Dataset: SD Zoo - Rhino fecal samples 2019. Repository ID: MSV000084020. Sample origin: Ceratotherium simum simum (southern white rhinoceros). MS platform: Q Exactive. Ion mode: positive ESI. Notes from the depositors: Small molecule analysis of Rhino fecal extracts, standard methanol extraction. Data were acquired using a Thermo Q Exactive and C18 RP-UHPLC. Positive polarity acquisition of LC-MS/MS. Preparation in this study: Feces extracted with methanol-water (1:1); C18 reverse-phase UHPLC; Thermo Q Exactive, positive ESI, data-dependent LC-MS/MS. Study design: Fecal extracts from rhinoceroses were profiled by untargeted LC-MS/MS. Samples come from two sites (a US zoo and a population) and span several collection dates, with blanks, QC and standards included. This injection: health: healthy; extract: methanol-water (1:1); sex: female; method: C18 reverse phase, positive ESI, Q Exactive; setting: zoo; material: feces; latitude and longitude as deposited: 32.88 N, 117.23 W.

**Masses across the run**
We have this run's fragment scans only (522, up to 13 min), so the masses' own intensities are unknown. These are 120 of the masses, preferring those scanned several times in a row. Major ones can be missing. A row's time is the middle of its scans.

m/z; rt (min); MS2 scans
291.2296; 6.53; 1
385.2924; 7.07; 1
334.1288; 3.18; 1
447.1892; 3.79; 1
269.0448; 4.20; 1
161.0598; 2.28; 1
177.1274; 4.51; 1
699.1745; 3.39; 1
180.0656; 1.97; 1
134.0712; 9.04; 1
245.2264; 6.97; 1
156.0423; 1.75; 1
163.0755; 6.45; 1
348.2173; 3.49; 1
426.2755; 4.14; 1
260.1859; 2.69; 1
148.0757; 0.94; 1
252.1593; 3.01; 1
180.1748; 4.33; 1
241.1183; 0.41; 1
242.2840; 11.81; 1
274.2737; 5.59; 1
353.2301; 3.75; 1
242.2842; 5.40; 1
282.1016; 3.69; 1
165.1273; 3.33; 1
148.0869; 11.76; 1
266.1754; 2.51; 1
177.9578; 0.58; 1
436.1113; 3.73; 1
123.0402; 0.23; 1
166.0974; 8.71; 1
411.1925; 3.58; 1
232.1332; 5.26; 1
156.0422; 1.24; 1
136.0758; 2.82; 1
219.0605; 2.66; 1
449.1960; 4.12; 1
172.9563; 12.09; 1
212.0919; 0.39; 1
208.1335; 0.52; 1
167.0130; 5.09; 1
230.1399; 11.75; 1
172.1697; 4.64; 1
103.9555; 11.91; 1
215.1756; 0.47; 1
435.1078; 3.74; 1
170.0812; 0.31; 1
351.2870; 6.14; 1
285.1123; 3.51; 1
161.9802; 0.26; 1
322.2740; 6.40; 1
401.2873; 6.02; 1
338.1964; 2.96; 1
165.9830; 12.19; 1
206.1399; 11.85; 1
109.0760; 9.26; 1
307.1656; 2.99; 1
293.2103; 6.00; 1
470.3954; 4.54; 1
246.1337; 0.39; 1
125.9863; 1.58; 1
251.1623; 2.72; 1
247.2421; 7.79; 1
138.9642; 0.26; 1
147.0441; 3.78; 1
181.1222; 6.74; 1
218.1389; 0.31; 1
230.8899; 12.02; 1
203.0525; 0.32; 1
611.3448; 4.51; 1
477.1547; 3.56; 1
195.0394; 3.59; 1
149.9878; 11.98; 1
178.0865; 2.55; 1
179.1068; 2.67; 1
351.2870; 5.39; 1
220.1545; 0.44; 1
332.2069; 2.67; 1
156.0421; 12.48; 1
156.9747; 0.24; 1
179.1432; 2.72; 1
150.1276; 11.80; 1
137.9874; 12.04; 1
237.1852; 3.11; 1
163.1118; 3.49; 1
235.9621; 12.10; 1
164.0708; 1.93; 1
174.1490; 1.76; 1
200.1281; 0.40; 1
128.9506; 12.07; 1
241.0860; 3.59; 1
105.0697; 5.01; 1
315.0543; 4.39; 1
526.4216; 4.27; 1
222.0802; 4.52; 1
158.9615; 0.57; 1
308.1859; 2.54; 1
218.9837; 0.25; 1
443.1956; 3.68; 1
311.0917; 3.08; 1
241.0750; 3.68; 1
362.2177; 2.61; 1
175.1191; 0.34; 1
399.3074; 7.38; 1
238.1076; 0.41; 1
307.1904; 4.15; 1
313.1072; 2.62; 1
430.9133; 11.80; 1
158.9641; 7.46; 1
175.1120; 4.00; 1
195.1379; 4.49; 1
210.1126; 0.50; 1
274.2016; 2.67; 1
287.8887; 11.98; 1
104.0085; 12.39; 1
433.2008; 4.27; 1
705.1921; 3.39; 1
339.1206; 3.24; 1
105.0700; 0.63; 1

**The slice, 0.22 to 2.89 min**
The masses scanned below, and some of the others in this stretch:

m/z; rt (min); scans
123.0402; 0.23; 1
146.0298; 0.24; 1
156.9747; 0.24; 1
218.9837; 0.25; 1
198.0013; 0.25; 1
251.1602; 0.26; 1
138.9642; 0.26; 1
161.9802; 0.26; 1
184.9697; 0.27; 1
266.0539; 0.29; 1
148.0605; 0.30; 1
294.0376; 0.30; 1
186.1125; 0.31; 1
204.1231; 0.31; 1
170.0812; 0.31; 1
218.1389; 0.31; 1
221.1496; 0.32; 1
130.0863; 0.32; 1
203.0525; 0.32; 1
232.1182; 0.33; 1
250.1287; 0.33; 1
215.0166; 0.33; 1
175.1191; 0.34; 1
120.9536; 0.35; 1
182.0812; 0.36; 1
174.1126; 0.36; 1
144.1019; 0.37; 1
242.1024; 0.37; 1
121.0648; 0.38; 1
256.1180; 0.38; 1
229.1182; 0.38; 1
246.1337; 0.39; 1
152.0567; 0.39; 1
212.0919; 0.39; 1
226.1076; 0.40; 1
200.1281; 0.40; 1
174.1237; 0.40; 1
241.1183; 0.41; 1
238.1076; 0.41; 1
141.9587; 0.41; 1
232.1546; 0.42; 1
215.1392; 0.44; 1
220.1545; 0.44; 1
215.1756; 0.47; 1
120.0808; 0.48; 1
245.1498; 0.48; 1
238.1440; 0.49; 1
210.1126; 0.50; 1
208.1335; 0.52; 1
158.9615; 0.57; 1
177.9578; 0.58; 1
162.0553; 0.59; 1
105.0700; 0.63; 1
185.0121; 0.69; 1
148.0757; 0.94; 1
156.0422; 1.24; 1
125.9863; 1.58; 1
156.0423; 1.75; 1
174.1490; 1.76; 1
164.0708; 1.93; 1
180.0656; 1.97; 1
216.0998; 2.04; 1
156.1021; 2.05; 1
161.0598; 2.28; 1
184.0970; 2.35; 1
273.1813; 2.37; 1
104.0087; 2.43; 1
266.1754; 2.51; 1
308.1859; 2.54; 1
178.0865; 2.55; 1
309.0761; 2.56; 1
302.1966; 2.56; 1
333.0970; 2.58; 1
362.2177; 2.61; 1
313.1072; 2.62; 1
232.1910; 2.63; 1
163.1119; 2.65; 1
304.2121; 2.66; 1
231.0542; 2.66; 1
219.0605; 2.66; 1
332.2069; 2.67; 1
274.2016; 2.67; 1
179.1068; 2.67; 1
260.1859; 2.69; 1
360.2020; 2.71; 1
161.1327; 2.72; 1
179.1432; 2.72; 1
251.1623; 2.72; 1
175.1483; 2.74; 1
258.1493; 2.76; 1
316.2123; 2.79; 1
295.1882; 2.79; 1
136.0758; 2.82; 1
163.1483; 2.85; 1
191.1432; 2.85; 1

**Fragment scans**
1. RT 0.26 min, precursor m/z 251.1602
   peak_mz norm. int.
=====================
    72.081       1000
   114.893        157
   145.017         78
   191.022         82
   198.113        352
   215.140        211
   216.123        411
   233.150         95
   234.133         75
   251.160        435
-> Ion C10H23N2O5+, likely [M+H]+ of C10H22N2O5; structure open. Class: Organooxygen compounds.
Possible structures for C10H22N2O5 [M+H]+ (probability):
5% NCCCCNCC(=O)C(O)C(O)C(O)CO (in silico)
4% NCCCCNC1C(O)OC(CO)C(O)C1O (in silico)
4% NCCCCNCC1(O)OC(CO)C(O)C1O (in silico)
3% NCCCCNC(C=O)C(O)C(O)C(O)CO (in silico)
84% other
Peak assignments:
72.081 = C4H10N+
198.113 = C10H16NO3+ loss of 2 H2O + NH3
216.123 = C10H18NO4+ loss of H2O + NH3
233.150 = C10H21N2O4+ loss of H2O
234.133 = C10H20NO5+ loss of NH3
251.160 = precursor

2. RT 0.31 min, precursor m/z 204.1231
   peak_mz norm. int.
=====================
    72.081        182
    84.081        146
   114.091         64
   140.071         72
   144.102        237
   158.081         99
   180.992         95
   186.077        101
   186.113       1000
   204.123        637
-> Composition C9H18NO4+; not identified further.
Peak assignments:
72.081 = C4H10N+
84.081 = C5H10N+
114.091 = C6H12NO+ loss of C3H6O3
140.071 = C7H10NO2+
144.102 = C7H14NO2+ loss of C2H4O2
158.081 = C7H12NO3+ loss of C2H6O
186.113 = C9H16NO3+ loss of H2O
204.123 = precursor

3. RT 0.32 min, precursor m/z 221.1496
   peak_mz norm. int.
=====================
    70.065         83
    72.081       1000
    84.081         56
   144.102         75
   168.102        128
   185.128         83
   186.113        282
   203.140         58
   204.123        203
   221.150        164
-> Composition C9H21N2O4+; not identified further. Class: Organooxygen compounds.
Peak assignments:
70.065 = C4H8N+
72.081 = C4H10N+
84.081 = C5H10N+
144.102 = C7H14NO2+ loss of C2H7NO2
168.102 = C9H14NO2+ loss of 2 H2O + NH3
185.128 = C9H17N2O2+ loss of 2 H2O
186.113 = C9H16NO3+ loss of H2O + NH3
203.140 = C9H19N2O3+ loss of H2O
204.123 = C9H18NO4+ loss of NH3
221.150 = precursor

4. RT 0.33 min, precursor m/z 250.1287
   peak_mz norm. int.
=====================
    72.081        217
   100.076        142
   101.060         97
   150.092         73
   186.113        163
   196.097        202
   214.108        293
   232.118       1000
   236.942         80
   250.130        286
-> Ion C10H20NO6+, likely [M+H]+ of C10H19NO6; structure open.
Possible structures for C10H19NO6 [M+H]+ (probability):
12% CC(C)C(NCC1(O)OCC(O)C1O)C(=O)O (in silico)
8% CC(C)C(NCC(=O)C(O)C(O)CO)C(=O)O
80% other
Peak assignments:
72.081 = C4H10N+
100.076 = C5H10NO+
101.060 = C5H9O2+
150.092 = C9H12NO+
186.113 = C9H16NO3+ loss of CH2O2 + H2O
196.097 = C10H14NO3+ loss of 3 H2O
214.108 = C10H16NO4+ loss of 2 H2O
232.118 = C10H18NO5+ loss of H2O
250.130 = precursor

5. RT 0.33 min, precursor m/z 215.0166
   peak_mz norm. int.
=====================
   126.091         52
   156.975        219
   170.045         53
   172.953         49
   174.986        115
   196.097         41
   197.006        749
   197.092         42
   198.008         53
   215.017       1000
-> Ion C6H8NaO7+, likely [M+Na]+ of C6H8O7; structure open.
Possible structures for C6H8O7 [M+Na]+ (probability):
27% Citric acid, O=C(O)CC(O)(CC(=O)O)C(=O)O
7% Isocitric acid, O=C(O)CC(C(=O)O)C(O)C(=O)O
7% 3,4-dihydroxy-2-[(1R)-1,2,2-trihydroxyethyl]-2H-furan-5-one, O=C1OC(C(O)C(O)O)C(O)=C1O
6% O=C1OC(C(O)CO)C(O)=C1OO
6% galactaro-1,5-lactone, O=C1OC(C(=O)O)C(O)C(O)C1O
47% other
Peak assignments:
156.975 = C3H2NaO6+ loss of C3H6O
197.006 = C6H6NaO6+ loss of H2O
215.017 = precursor

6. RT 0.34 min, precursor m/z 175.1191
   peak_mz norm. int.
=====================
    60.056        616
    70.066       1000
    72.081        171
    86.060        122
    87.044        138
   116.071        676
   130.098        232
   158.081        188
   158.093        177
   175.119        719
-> Tentative: Arginine (C6H14N4O2, [M+H]+), N=C(N)NCCCC(N)C(=O)O, or a close isomer. Compound class: Carboxylic acids and derivatives.
Peak assignments:
70.066 = C4H8N+
72.081 = C4H10N+
116.071 = C5H10NO2+ loss of CH5N3
130.098 = C5H12N3O+ loss of CH3NO
158.093 = C6H12N3O2+ loss of NH3
175.119 = precursor

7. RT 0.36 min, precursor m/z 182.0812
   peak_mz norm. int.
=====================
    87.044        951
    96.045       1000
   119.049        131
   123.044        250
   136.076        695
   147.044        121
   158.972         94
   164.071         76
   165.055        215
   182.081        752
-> Composition C9H12NO3+; not identified further.
Peak assignments:
87.044 = C4H7O2+ loss of C5H5NO
96.045 = C5H6NO+ loss of C4H6O2
119.049 = C8H7O+ loss of CH5NO2
123.044 = C7H7O2+ loss of C2H5NO
136.076 = C8H10NO+ loss of CH2O2
147.044 = C9H7O2+ loss of H2O + NH3
164.071 = C9H10NO2+ loss of H2O
165.055 = C9H9O3+ loss of NH3
182.081 = precursor

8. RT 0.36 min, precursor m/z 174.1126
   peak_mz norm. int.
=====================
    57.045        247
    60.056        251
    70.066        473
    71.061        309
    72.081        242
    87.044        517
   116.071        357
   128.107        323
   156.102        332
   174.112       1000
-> Composition C8H16NO3+; not identified further.
Peak assignments:
70.066 = C4H8N+
72.081 = C4H10N+
87.044 = C4H7O2+ loss of C4H9NO
116.071 = C5H10NO2+ loss of C3H6O
128.107 = C7H14NO+ loss of CH2O2
156.102 = C8H14NO2+ loss of H2O
174.112 = precursor

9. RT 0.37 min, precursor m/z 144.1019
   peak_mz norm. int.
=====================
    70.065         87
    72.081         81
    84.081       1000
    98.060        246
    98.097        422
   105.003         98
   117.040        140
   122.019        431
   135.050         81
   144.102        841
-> Composition C7H14NO2+; not identified further.
Peak assignments:
70.065 = C4H8N+ loss of C3H6O2
72.081 = C4H10N+ loss of C3H4O2
84.081 = C5H10N+ loss of C2H4O2
98.060 = C5H8NO+ loss of C2H6O
98.097 = C6H12N+ loss of CH2O2
144.102 = precursor

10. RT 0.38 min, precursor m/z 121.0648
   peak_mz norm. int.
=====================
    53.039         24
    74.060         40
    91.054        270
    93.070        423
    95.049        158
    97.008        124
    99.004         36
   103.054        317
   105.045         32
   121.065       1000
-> Composition C8H9O+; not identified further.
Peak assignments:
53.039 = C4H5+ loss of C4H4O
91.054 = C7H7+ loss of CH2O
93.070 = C7H9+ loss of CO
95.049 = C6H7O+ loss of C2H2
103.054 = C8H7+ loss of H2O
121.065 = precursor

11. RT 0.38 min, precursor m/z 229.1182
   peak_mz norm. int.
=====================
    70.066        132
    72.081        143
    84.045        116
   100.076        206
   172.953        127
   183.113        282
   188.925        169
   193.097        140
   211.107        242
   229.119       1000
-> Ion C10H17N2O4+, likely [M+H]+ of C10H16N2O4; structure open.
Peak assignments:
70.066 = C4H8N+
72.081 = C4H10N+
84.045 = C4H6NO+
100.076 = C5H10NO+
183.113 = C9H15N2O2+ loss of CH2O2
193.097 = C10H13N2O2+ loss of 2 H2O
211.107 = C10H15N2O3+ loss of H2O
229.119 = precursor

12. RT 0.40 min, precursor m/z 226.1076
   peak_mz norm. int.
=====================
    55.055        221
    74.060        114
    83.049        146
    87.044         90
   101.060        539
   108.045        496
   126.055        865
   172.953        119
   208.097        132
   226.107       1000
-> Ion C11H16NO4+, likely [M+H]+ of C11H15NO4; structure open.
Peak assignments:
55.055 = C4H7+
74.060 = C3H8NO+
83.049 = C5H7O+
87.044 = C4H7O2+
101.060 = C5H9O2+
108.045 = C6H6NO+
126.055 = C6H8NO2+
208.097 = C11H14NO3+ loss of H2O
226.107 = precursor

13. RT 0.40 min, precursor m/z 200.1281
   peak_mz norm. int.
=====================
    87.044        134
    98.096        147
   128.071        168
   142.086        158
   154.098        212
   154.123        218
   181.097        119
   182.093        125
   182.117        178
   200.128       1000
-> Composition C10H18NO3+; not identified further.
Peak assignments:
87.044 = C4H7O2+
98.096 = C6H12N+
128.071 = C6H10NO2+ loss of C4H8O
142.086 = C7H12NO2+ loss of C3H6O
154.123 = C9H16NO+ loss of CH2O2
182.093 = C10H14O3+•
182.117 = C10H16NO2+ loss of H2O
200.128 = precursor

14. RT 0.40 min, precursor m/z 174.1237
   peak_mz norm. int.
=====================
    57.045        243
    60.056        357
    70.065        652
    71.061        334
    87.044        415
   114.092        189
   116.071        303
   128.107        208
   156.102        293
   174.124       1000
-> Ion C7H16N3O2+, likely [M+H]+ of C7H15N3O2; structure open. Class: Carboxylic acids and derivatives.
Possible structures for C7H15N3O2 [M+H]+ (probability):
21% CN=C(NC)NCCCC(=O)O (in silico)
79% other
Peak assignments:
57.045 = C2H5N2+
70.065 = C4H8N+
71.061 = C3H7N2+
87.044 = C4H7O2+ loss of C3H9N3
114.092 = C6H12NO+ loss of CH4N2O
116.071 = C5H10NO2+ loss of C2H6N2
174.124 = precursor

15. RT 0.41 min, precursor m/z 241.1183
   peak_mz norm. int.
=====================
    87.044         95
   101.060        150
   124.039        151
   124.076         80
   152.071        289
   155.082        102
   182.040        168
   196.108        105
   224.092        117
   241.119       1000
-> Composition C11H17N2O4+; not identified further.
Peak assignments:
87.044 = C4H7O2+
101.060 = C5H9O2+
124.039 = C6H6NO2+
124.076 = C7H10NO+
152.071 = C8H10NO2+ loss of C3H7NO2
155.082 = C7H11N2O2+ loss of C4H6O2
224.092 = C11H14NO4+ loss of NH3
241.119 = precursor

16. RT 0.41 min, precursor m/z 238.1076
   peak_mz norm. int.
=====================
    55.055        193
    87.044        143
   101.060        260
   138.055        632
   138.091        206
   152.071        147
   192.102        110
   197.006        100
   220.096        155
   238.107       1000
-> Composition C12H16NO4+; not identified further.
Peak assignments:
55.055 = C4H7+
87.044 = C4H7O2+
101.060 = C5H9O2+
138.055 = C7H8NO2+
138.091 = C8H12NO+
152.071 = C8H10NO2+ loss of C4H6O2
192.102 = C11H14NO2+ loss of CH2O2
220.096 = C12H14NO3+ loss of H2O
238.107 = precursor

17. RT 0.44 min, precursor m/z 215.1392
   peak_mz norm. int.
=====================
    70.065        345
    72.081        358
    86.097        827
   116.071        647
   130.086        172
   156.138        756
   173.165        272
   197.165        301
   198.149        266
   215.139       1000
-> Ion C10H19N2O3+, likely [M+H]+ of C10H18N2O3; structure open. Class: Carboxylic acids and derivatives.
Peak assignments:
70.065 = C4H8N+
72.081 = C4H10N+
86.097 = C5H12N+
116.071 = C5H10NO2+ loss of C5H9NO
130.086 = C6H12NO2+ loss of C4H7NO
156.138 = C9H18NO+ loss of CHNO2
215.139 = precursor

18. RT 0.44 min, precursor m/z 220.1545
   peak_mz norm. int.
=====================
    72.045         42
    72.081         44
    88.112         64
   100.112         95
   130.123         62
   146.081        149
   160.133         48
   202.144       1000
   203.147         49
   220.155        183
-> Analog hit: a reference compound | CCCC(C)NC(C=O)C(O)C(O)C(O)CO | [M+H]+ | delta -30.0106 | -CH2O. (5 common, 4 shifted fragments) Ion C10H22NO4+, neutral C10H21NO4. The link is tentative.
Peak assignments:
72.045 = C3H6NO+
100.112 = C6H14N+
130.123 = C7H16NO+ loss of C3H6O3
202.144 = C10H20NO3+ loss of H2O
220.155 = precursor

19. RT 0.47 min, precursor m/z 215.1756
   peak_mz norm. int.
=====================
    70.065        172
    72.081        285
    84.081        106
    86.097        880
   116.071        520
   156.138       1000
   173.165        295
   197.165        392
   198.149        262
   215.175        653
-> Ion C11H23N2O2+, likely [M+H]+ of C11H22N2O2; structure open.
Peak assignments:
70.065 = C4H8N+
72.081 = C4H10N+
84.081 = C5H10N+
86.097 = C5H12N+
116.071 = C5H10NO2+ loss of C6H13N
156.138 = C9H18NO+ loss of C2H5NO
173.165 = C9H21N2O+ loss of C2H2O
197.165 = C11H21N2O+ loss of H2O
198.149 = C11H20NO2+ loss of NH3
215.175 = precursor

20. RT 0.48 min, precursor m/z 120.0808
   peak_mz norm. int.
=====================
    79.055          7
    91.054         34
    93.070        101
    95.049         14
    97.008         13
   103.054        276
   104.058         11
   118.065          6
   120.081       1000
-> Composition C8H10N+; not identified further. Possibly formed in the source.
Peak assignments:
91.054 = C7H7+ loss of CH3N
93.070 = C7H9+ loss of HCN
103.054 = C8H7+ loss of NH3
120.081 = precursor

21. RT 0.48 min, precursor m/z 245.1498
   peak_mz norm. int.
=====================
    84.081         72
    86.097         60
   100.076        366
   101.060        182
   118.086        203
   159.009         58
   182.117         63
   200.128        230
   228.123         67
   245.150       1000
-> Composition C11H21N2O4+; not identified further. Class: Carboxylic acids and derivatives.
Peak assignments:
84.081 = C5H10N+
86.097 = C5H12N+
100.076 = C5H10NO+
101.060 = C5H9O2+
118.086 = C5H12NO2+
182.117 = C10H16NO2+ loss of CH5NO2
200.128 = C10H18NO3+ loss of CH3NO
228.123 = C11H18NO4+ loss of NH3
245.150 = precursor

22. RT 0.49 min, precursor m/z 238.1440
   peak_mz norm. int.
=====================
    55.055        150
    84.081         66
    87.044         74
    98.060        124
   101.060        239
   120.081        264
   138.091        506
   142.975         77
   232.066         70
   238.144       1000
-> Composition C13H20NO3+; not identified further.
Possible structures for C13H19NO3 [M+H]+ (probability):
38% 7-Angelylretronecine, CC=C(C)C(=O)OC1CCN2CC=C(CO)C12
7% CC=C(C)C(=O)OCC1=CCN2CCC(O)C12
6% CC=C(C)C(=O)OCC1=CCN2CC(O)CC12
5% CC=C(C)C(=O)OC1CC2C(CO)=CCN2C1
44% other
Peak assignments:
55.055 = C4H7+
84.081 = C5H10N+
87.044 = C4H7O2+
98.060 = C5H8NO+
101.060 = C5H9O2+
120.081 = C8H10N+
138.091 = C8H12NO+
238.144 = precursor

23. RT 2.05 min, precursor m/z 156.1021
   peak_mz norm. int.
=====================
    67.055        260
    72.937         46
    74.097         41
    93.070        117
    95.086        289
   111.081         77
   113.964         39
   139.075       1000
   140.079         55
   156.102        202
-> Composition C8H14NO2+; not identified further.
Peak assignments:
67.055 = C5H7+ loss of C3H7NO2
74.097 = C4H12N+ loss of C4H2O2
93.070 = C7H9+ loss of CH5NO2
95.086 = C7H11+ loss of CH3NO2
111.081 = C7H11O+ loss of CH3NO
139.075 = C8H11O2+ loss of NH3
156.102 = precursor

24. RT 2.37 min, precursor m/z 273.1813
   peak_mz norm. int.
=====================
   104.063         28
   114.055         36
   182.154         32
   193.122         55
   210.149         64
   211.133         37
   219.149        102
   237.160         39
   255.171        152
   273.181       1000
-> Composition C13H25N2O4+; not identified further.
Peak assignments:
104.063 = C8H8+•
114.055 = C5H8NO2+
182.154 = C11H20NO+ loss of C2H5NO3
193.122 = C12H17O2+
210.149 = C12H20NO2+ loss of CH5NO2
211.133 = C12H19O3+ loss of CH6N2O
219.149 = C13H19N2O+ loss of 3 H2O
237.160 = C13H21N2O2+ loss of 2 H2O
255.171 = C13H23N2O3+ loss of H2O
273.181 = precursor

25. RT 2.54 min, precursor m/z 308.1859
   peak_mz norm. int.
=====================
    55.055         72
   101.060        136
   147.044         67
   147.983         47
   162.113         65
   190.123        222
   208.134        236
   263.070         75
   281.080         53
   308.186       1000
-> Composition C17H26NO4+; not identified further.
Peak assignments:
55.055 = C4H7+
101.060 = C5H9O2+
147.044 = C9H7O2+
162.113 = C7H16NO3+
190.123 = C12H16NO+
208.134 = C12H18NO2+
308.186 = precursor

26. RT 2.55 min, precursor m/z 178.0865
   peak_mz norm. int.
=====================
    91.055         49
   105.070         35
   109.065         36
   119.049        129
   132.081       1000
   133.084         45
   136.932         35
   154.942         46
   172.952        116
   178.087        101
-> Ion C10H12NO2+, likely [M+H]+ of C10H11NO2; structure open.
Possible structures for C10H11NO2 [M+H]+ (probability):
11% 1,2,3,4-Tetrahydroisoquinoline-3-carboxylic acid, O=C(O)C1Cc2ccccc2CN1
3% O=C(O)C1NCCc2ccccc21
86% other
Peak assignments:
91.055 = C7H7+ loss of C3H5NO2
119.049 = C8H7O+ loss of C2H5NO
132.081 = C9H10N+ loss of CH2O2
178.087 = precursor

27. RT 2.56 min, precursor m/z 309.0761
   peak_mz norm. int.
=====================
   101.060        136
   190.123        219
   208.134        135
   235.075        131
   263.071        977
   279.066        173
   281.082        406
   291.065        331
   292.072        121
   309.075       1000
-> Composition C18H13O5+; not identified further.
Peak assignments:
235.075 = C16H11O2+ loss of C2H2O3
263.071 = C17H11O3+ loss of CH2O2
279.066 = C17H11O4+ loss of CH2O
281.082 = C17H13O4+ loss of CO
291.065 = C18H11O4+ loss of H2O
309.075 = precursor

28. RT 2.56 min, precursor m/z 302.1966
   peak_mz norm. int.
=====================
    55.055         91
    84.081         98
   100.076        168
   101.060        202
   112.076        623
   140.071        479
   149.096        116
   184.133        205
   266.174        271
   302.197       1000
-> Ion C15H28NO5+, likely [M+H]+ of C15H27NO5; structure open. Class: Fatty Acyls.
Peak assignments:
55.055 = C4H7+
84.081 = C5H10N+
100.076 = C5H10NO+
101.060 = C5H9O2+
112.076 = C6H10NO+
140.071 = C7H10NO2+
149.096 = C10H13O+
184.133 = C10H18NO2+
302.197 = precursor

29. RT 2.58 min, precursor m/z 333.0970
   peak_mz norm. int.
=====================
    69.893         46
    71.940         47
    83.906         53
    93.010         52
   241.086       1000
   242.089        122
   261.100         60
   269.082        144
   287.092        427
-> Ion C17H17O7+, likely [M+H]+ of C17H16O7; structure open.
Peak assignments:
241.086 = C15H13O3+ loss of C2H4O4
269.082 = C16H13O4+ loss of CH2O2 + H2O
287.092 = C16H15O5+ loss of CH2O2

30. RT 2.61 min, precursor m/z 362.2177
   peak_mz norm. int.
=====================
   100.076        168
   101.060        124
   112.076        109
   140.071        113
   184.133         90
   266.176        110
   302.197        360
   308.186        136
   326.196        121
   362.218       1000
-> Ion C17H32NO7+, likely [M+H]+ of C17H31NO7; structure open.
Peak assignments:
100.076 = C5H10NO+
101.060 = C5H9O2+
112.076 = C6H10NO+
140.071 = C7H10NO2+
184.133 = C10H18NO2+
266.176 = C15H24NO3+
302.197 = C15H28NO5+ loss of C2H4O2
308.186 = C17H26NO4+ loss of 3 H2O
326.196 = C17H28NO5+ loss of 2 H2O
362.218 = precursor

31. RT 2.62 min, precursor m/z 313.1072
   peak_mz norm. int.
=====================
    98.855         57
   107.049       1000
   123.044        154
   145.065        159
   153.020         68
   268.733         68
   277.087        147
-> Composition C18H17O5+; not identified further.
Peak assignments:
107.049 = C7H7O+
123.044 = C7H7O2+
145.065 = C10H9O+
277.087 = C18H13O3+ loss of 2 H2O

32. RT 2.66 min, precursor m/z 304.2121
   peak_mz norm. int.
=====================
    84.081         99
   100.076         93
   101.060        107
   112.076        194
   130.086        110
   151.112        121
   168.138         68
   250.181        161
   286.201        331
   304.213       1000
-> Ion C15H30NO5+, likely [M+H]+ of C15H29NO5; structure open.
Peak assignments:
84.081 = C5H10N+
100.076 = C5H10NO+
101.060 = C5H9O2+
112.076 = C6H10NO+
130.086 = C6H12NO2+
151.112 = C10H15O+
168.138 = C10H18NO+
250.181 = C15H24NO2+ loss of 3 H2O
286.201 = C15H28NO4+ loss of H2O
304.213 = precursor

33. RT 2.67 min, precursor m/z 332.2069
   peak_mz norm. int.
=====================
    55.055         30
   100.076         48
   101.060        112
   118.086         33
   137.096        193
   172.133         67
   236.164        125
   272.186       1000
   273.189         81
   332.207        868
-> Composition C16H30NO6+; not identified further.
Peak assignments:
100.076 = C5H10NO+
101.060 = C5H9O2+
137.096 = C9H13O+
172.133 = C9H18NO2+
236.164 = C14H22NO2+
272.186 = C14H26NO4+ loss of C2H4O2
332.207 = precursor

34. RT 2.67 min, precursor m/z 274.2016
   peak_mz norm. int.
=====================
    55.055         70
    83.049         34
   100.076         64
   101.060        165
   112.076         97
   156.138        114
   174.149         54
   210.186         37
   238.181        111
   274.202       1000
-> Composition C14H28NO4+; not identified further. Class: Fatty Acyls.
Peak assignments:
55.055 = C4H7+
83.049 = C5H7O+
100.076 = C5H10NO+
101.060 = C5H9O2+
112.076 = C6H10NO+
156.138 = C9H18NO+
174.149 = C9H20NO2+
210.186 = C13H24NO+ loss of CH2O2 + H2O
238.181 = C14H24NO2+ loss of 2 H2O
274.202 = precursor

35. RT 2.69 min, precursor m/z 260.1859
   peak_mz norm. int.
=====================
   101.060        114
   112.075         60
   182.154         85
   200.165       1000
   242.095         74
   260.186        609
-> Composition C13H26NO4+; not identified further. Class: Carboxylic acids and derivatives.
Peak assignments:
101.060 = C5H9O2+
112.075 = C6H10NO+
182.154 = C11H20NO+ loss of C2H6O3
200.165 = C11H22NO2+ loss of C2H4O2
260.186 = precursor

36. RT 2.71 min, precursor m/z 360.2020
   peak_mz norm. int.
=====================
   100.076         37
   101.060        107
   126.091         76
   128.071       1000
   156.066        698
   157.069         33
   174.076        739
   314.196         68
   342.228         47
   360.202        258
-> Ion C17H30NO7+, likely [M+H]+ of C17H29NO7; structure open. Class: Carboxylic acids and derivatives.
Peak assignments:
101.060 = C5H9O2+
126.091 = C7H12NO+
128.071 = C6H10NO2+
156.066 = C7H10NO3+
174.076 = C7H12NO4+
314.196 = C16H28NO5+ loss of CH2O2
360.202 = precursor

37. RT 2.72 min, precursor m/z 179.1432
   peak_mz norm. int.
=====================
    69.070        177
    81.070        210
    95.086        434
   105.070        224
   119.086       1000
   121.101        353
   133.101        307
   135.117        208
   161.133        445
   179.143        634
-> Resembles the [M+H-2H2O]+ spectrum of 10-Hydroxydecanoic acid (O=C(O)CCCCCCCCCO, m/z 153.1274); the precursor differs by +C2H2. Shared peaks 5, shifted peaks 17. Ion formula C12H19O+. Probably C2H2 more (two carbons and a double bond); the site is not known. The scaffold is a hypothesis.
Peak assignments:
69.070 = C5H9+
81.070 = C6H9+ loss of C6H10O
95.086 = C7H11+ loss of C5H8O
105.070 = C8H9+ loss of C4H10O
119.086 = C9H11+ loss of C3H8O
121.101 = C9H13+ loss of C3H6O
133.101 = C10H13+ loss of C2H6O
135.117 = C10H15+ loss of C2H4O
161.133 = C12H17+ loss of H2O
179.143 = precursor

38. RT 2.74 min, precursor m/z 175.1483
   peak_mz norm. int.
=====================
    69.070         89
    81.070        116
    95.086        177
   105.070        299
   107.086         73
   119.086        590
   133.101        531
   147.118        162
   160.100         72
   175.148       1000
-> Composition C13H19+; not identified further.
Possible structures for C13H20O [M+H-H2O]+ (probability):
12% 2,5,5-trimethyl-1,3,6,7-tetrahydronaphthalen-2-ol, CC1(O)CC=C2C(=CCCC2(C)C)C1
3% CC1=CC2=CC(O)CC(C)(C)C2CC1 (in silico)
85% other
Peak assignments:
69.070 = C5H9+
81.070 = C6H9+ loss of C7H10
95.086 = C7H11+ loss of C6H8
105.070 = C8H9+ loss of C5H10
107.086 = C8H11+ loss of C5H8
119.086 = C9H11+ loss of C4H8
133.101 = C10H13+ loss of C3H6
147.118 = C11H15+ loss of C2H4
175.148 = precursor

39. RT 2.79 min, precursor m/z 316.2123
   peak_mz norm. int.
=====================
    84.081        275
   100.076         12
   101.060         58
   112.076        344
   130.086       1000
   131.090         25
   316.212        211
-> Ion C16H30NO5+, likely [M+H]+ of C16H29NO5; structure open.
Peak assignments:
84.081 = C5H10N+
101.060 = C5H9O2+
112.076 = C6H10NO+
130.086 = C6H12NO2+
316.212 = precursor

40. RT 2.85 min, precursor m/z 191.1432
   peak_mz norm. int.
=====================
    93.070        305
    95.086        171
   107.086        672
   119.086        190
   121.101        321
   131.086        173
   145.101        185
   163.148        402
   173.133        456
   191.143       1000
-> Level 3: related to the [M+H-H2O]+ ion of 3-(2-methylpropyl)-3a,4,5,6-tetrahydro-2-benzofuran-1(3h)-one, CC(C)CC1OC(=O)C2=CCCCC21, with +CH2 (+14.0157 Da). 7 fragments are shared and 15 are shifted. That gives C13H19O+. Likely change: one more CH2 (methylated form or homolog). The formula is firmer than the structure.
Peak assignments:
93.070 = C7H9+ loss of C6H10O
95.086 = C7H11+ loss of C6H8O
107.086 = C8H11+ loss of C5H8O
119.086 = C9H11+ loss of C4H8O
121.101 = C9H13+ loss of C4H6O
131.086 = C10H11+ loss of C3H8O
145.101 = C11H13+ loss of C2H6O
163.148 = C12H19+ loss of CO
173.133 = C13H17+ loss of H2O
191.143 = precursor

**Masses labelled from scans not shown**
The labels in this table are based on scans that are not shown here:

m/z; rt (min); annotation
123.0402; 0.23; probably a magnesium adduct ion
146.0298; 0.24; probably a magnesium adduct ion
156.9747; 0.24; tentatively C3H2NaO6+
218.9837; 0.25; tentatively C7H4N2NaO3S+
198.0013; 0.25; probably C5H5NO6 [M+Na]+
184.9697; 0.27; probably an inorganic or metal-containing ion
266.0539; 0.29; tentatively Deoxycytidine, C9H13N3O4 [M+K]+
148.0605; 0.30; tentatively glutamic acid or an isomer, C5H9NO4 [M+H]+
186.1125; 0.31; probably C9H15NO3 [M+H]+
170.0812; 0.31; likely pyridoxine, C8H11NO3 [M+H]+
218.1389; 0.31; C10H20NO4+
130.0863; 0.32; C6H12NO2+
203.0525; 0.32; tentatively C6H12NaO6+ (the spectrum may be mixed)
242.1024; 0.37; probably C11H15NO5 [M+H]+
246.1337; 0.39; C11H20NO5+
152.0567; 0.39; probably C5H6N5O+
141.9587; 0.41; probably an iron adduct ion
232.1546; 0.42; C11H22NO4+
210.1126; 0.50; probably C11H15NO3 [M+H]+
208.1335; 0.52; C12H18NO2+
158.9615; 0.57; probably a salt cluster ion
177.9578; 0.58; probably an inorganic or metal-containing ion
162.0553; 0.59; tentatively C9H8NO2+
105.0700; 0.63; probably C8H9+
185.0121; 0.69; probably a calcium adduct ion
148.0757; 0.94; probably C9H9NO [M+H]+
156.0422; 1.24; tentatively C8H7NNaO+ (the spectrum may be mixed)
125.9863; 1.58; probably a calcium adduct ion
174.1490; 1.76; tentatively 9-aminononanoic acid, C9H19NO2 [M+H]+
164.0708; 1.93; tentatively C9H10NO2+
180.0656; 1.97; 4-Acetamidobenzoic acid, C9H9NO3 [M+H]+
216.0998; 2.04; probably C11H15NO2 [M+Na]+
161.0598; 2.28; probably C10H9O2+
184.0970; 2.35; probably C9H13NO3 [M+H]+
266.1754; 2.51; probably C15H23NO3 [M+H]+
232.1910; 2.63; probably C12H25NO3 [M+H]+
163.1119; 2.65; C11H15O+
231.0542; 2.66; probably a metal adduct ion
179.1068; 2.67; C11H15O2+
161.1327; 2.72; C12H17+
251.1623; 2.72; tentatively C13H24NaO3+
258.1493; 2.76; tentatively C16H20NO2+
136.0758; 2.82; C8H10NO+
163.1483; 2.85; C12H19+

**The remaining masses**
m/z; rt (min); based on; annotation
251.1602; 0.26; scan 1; probably C10H22N2O5 [M+H]+
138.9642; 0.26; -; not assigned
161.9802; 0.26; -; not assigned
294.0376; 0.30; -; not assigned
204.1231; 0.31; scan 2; C9H18NO4+
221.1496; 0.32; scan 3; C9H21N2O4+
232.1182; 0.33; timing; probably [M+H-H2O]+ of the molecule that gives 250.1287 (C10H19NO6)
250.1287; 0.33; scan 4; probably C10H19NO6 [M+H]+
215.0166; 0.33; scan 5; probably C6H8O7 [M+Na]+
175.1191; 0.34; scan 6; tentatively Arginine or an isomer, C6H14N4O2 [M+H]+
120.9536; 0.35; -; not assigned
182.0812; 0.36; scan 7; C9H12NO3+
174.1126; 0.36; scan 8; C8H16NO3+
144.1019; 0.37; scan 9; C7H14NO2+
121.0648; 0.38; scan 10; C8H9O+
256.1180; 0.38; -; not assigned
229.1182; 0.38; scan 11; probably C10H16N2O4 [M+H]+
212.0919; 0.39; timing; probably [M+H-NH3]+ of the molecule that gives 229.1182 (C10H16N2O4)
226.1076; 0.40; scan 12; probably C11H15NO4 [M+H]+
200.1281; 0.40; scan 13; C10H18NO3+
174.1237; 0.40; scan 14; probably C7H15N3O2 [M+H]+
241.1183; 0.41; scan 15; C11H17N2O4+
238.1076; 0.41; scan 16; C12H16NO4+
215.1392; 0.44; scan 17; probably C10H18N2O3 [M+H]+
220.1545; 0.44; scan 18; probably C10H21NO4 [M+H]+
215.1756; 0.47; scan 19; probably C11H22N2O2 [M+H]+
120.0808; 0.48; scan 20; C8H10N+
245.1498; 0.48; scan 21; C11H21N2O4+
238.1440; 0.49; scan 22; C13H20NO3+
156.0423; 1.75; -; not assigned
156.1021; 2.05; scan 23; C8H14NO2+
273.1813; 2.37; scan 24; C13H25N2O4+
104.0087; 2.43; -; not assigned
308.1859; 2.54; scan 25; C17H26NO4+
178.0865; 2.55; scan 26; probably C10H11NO2 [M+H]+
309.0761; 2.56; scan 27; C18H13O5+
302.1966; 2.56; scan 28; probably C15H27NO5 [M+H]+
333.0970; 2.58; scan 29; probably C17H16O7 [M+H]+
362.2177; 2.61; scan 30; probably C17H31NO7 [M+H]+
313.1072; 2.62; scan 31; C18H17O5+
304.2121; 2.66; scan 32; probably C15H29NO5 [M+H]+
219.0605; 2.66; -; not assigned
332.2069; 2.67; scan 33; C16H30NO6+
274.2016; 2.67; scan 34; C14H28NO4+
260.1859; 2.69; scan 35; C13H26NO4+
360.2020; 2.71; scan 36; probably C17H29NO7 [M+H]+
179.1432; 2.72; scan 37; C12H19O+
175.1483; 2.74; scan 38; C13H19+
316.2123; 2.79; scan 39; probably C16H29NO5 [M+H]+
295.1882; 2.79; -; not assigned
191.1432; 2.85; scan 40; C13H19O+

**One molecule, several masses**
- At 0.33 min, 2 masses probably come from one molecule, C10H19NO6: 250.1287 [M+H]+ and 232.1182 [M+H-H2O]+.
- At 0.38 min, 2 masses probably come from one molecule, C10H16N2O4: 229.1182 [M+H]+ and 212.0919 [M+H-NH3]+.